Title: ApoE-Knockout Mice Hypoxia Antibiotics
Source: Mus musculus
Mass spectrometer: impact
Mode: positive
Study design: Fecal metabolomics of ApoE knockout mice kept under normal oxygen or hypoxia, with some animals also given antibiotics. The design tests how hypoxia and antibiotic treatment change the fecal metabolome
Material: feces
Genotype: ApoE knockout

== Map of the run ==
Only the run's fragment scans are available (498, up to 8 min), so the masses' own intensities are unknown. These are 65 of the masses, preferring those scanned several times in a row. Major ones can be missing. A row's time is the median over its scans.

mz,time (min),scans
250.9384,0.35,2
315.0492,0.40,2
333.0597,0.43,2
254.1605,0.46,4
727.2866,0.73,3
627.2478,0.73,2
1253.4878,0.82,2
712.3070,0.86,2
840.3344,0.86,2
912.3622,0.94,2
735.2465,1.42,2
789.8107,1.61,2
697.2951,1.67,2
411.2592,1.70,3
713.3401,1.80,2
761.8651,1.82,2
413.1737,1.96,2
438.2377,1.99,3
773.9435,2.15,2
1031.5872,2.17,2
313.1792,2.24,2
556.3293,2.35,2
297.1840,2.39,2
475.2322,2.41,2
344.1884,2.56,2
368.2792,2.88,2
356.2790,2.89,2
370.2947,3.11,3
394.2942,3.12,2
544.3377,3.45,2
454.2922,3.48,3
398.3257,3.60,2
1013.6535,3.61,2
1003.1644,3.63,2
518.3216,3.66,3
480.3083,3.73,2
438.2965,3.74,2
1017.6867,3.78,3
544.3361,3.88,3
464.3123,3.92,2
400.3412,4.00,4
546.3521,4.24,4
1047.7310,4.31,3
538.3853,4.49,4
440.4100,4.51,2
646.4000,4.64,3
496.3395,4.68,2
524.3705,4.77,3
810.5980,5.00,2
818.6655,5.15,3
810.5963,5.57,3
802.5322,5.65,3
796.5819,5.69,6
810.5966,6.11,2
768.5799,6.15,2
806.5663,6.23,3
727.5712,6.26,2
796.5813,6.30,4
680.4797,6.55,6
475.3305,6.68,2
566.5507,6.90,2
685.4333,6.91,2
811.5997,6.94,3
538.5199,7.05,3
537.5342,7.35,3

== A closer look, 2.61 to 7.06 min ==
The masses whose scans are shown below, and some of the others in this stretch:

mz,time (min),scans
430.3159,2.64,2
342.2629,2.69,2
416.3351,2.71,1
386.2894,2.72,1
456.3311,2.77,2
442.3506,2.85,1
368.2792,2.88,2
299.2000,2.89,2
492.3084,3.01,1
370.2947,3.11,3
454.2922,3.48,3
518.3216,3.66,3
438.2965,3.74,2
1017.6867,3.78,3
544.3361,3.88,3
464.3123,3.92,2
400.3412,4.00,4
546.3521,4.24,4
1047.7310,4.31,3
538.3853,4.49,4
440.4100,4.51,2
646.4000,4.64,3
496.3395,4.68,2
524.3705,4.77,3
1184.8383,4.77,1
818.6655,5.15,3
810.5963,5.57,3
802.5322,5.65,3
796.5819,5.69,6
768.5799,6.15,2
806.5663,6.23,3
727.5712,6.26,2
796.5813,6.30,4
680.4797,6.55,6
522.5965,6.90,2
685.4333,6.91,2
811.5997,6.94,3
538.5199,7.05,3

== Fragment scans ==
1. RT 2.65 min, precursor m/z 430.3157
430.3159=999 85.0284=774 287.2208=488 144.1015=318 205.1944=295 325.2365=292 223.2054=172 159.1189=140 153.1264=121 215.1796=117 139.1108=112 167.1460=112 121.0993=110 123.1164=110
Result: [M+H]+ of CAR 16:1;O2, C23H43NO6 (rule-based lipid annotation). The places of the oxygens and of any double bond are not determined.
Fragment ions:
- 430.3159 precursor
- 325.2365 C19H33O4+
- 287.2208 C16H31O4+
- 223.2054 C15H27O+
- 215.1796 C16H23+
- 205.1944 C15H25+
- 153.1264 C10H17O+
- 144.1015 C7H14NO2+
- 139.1108 C9H15O+
- 123.1164 C9H15+
- 85.0284 C4H5O2+

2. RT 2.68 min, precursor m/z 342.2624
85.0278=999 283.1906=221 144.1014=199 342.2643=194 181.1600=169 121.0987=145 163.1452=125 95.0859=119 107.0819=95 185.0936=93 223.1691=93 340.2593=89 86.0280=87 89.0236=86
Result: acylcarnitine; CAR 12:1; C19H35NO4; [M+H]+.
Fragment ions:
- 283.1906 C16H27O4+ (loss of C3H9N)
- 223.1691 C14H23O2+
- 144.1014 C7H14NO2+
- 95.0859 C7H11+
- 89.0236 C3H5O3+
- 85.0278 C4H5O2+

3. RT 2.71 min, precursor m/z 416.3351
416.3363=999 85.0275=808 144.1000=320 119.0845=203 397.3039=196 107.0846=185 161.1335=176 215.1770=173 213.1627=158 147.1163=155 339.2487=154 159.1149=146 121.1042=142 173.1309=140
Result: Fragments are those of a acylcarnitine. Mass fits CAR 16:0;O, C23H45NO5, as [M+H]+.
Fragment ions:
- 416.3363 precursor
- 215.1770 C16H23+
- 213.1627 C16H21+
- 173.1309 C13H17+
- 147.1163 C11H15+
- 119.0845 C9H11+
- 107.0846 C8H11+
- 85.0275 C4H5O2+

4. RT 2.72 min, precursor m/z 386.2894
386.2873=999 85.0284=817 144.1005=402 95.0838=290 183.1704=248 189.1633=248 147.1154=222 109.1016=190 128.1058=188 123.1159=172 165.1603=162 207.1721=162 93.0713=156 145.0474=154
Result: acylcarnitine; CAR 14:1;O; C21H39NO5; [M+H]+.
Fragment ions:
- 386.2873 precursor
- 207.1721 C14H23O+
- 189.1633 C14H21+
- 147.1154 C11H15+
- 144.1005 C7H14NO2+
- 128.1058 C7H14NO+
- 123.1159 C9H15+
- 109.1016 C8H13+
- 85.0284 C4H5O2+

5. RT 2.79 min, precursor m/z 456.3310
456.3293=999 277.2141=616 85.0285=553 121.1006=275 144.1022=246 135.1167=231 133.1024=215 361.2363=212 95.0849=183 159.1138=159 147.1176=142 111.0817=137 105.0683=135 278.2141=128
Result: Lipid: CAR 18:2;O2 (C25H45NO6, [M+H]+).
Fragment ions:
- 456.3293 precursor
- 361.2363 C22H33O4+
- 277.2141 C18H29O2+
- 144.1022 C7H14NO2+
- 135.1167 C10H15+
- 121.1006 C9H13+
- 95.0849 C7H11+
- 85.0285 C4H5O2+

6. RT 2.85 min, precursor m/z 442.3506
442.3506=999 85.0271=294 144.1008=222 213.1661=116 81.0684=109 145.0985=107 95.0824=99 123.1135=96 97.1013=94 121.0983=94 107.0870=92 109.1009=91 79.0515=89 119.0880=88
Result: CAR 18:1;O, C25H47NO5, [M+H]+; acylcarnitine by its class-specific fragments.
Fragment ions:
- 442.3506 precursor
- 144.1008 C7H14NO2+
- 109.1009 C8H13+
- 97.1013 C7H13+
- 85.0271 C4H5O2+
- 81.0684 C6H9+

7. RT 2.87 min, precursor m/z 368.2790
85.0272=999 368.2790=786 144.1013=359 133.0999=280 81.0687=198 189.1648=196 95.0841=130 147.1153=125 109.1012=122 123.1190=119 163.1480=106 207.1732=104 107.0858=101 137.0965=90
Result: acylcarnitine; CAR 14:2; C21H37NO4; [M+H]+. Double-bond position and branching are not determined.
Fragment ions:
- 368.2790 precursor
- 207.1732 C14H23O+
- 163.1480 C12H19+
- 147.1153 C11H15+
- 144.1013 C7H14NO2+
- 133.0999 C10H13+
- 109.1012 C8H13+
- 107.0858 C8H11+
- 95.0841 C7H11+
- 85.0272 C4H5O2+
- 81.0687 C6H9+

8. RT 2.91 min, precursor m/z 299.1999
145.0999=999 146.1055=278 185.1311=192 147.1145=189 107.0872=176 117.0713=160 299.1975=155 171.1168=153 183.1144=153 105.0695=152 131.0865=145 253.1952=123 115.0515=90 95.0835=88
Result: Composition C20H27O2+; not identified further.
Fragment ions:
- 299.1975 precursor
- 253.1952 C19H25+ (loss of CH2O2)
- 185.1311 C14H17+
- 171.1168 C13H15+
- 145.0999 C11H13+
- 105.0695 C8H9+

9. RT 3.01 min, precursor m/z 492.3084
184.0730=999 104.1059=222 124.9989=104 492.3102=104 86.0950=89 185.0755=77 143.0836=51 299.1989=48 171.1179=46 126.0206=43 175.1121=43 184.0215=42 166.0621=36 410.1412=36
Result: lysophosphatidylcholine; LPC 16:2; C24H46NO7P; [M+H]+. The chain is known only by its carbons and double bonds.
Fragment ions:
- 492.3102 precursor
- 184.0730 C5H15NO4P+
- 124.9989 C2H6O4P+
- 104.1059 C5H14NO+
- 86.0950 C5H12N+

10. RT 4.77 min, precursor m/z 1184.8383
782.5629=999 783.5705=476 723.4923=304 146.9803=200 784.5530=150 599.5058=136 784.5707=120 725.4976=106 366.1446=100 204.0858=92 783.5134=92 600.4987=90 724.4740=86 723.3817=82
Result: [M+H]+ of C62H109N11O11; a weak lead is CC=CCC(C)C=C1C(=O)NC(CC)C(=O)N(C)CC(=O)N(C)C(CC(C)C)C(=O)NC(C(C)C)C(=O)N(C)C(CC(C)C)C(=O)NC(C)C(=O)NC(C)C(=O)N(C)C(CC(C)C)C(=O)N(C)C(CC(C)C)C(=O)N(C)C(C(C)C)C(=O)N1C or something close to it.
Fragment ions:
- 723.3817 C40H55N2O10+

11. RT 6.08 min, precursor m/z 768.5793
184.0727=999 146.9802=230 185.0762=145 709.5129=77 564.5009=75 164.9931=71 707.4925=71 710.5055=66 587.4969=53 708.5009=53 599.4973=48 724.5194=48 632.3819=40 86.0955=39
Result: Ion formula probably C44H81NO7P+. What was isolated is the M+2 isotope of that ion.

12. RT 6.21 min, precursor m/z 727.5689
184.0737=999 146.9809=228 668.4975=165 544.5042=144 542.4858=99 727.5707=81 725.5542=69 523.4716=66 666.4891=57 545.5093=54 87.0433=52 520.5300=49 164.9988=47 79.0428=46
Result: Tentatively the lipid SM 36:3;O2 (C41H79N2O6P, [M+H]+). This scan alone may not settle the call.
Fragment ions:
- 727.5707 precursor
- 668.4975 C38H71NO6P+ (loss of C3H9N)
- 544.5042 C36H66NO2+
- 87.0433 C4H7O2+

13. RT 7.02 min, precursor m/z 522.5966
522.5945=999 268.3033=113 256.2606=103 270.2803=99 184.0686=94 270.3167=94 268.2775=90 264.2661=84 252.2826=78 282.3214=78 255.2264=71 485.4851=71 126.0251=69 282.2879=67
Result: Ion formula probably C36H76N+.

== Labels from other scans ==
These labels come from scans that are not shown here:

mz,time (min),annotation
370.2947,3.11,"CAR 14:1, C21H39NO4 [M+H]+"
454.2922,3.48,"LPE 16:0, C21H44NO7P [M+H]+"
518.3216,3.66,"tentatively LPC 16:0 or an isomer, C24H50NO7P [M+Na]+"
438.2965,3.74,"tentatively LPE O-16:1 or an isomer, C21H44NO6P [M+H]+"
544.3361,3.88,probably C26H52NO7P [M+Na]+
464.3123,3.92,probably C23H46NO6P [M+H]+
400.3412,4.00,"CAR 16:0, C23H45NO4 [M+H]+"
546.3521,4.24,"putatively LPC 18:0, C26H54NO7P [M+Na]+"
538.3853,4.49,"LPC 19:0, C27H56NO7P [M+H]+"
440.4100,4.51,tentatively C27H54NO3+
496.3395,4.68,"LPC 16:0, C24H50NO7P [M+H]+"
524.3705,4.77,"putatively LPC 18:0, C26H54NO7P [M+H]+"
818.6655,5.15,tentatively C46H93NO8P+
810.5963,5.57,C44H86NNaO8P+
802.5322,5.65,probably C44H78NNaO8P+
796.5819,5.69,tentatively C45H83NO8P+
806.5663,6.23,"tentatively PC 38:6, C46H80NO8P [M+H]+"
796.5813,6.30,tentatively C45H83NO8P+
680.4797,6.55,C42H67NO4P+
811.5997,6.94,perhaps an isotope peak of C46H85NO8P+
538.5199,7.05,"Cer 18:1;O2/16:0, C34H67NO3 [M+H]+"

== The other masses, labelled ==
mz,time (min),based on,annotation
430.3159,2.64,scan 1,"CAR 16:1;O2, C23H43NO6 [M+H]+"
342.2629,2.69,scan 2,"CAR 12:1, C19H35NO4 [M+H]+"
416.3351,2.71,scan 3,"CAR 16:0;O, C23H45NO5 [M+H]+"
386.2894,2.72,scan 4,"CAR 14:1;O, C21H39NO5 [M+H]+"
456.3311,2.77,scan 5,"CAR 18:2;O2, C25H45NO6 [M+H]+"
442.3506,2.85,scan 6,"CAR 18:1;O, C25H47NO5 [M+H]+"
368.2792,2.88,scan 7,"CAR 14:2, C21H37NO4 [M+H]+"
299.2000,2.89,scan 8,C20H27O2+
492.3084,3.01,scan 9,"LPC 16:2, C24H46NO7P [M+H]+"
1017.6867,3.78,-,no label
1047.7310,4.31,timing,probably [2M+H]+ of the molecule that gives 546.3521 (putatively LPC 18:0)
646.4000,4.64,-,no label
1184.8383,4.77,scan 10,"tentatively CC=CCC(C)C=C1C(=O)NC(CC)C(=O)N(C)CC(=O)N(C)C(CC(C)C)C(=O)NC(C(C)C)C(=O)N(C)C(CC(C)C)C(=O)NC(C)C(=O)NC(C)C(=O)N(C)C(CC(C)C)C(=O)N(C)C(CC(C)C)C(=O)N(C)C(C(C)C)C(=O)N1C or an isomer, C62H109N11O11 [M+H]+"
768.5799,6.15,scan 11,perhaps an isotope peak of C44H81NO7P+
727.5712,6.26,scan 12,"tentatively SM 36:3;O2, C41H79N2O6P [M+H]+"
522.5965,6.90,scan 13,tentatively C36H76N+
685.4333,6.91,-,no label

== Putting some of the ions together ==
- At 4.24 min, 2 masses probably come from one molecule, putatively LPC 18:0 (C26H54NO7P): 546.3521 [M+Na]+ and 1047.7310 [2M+H]+.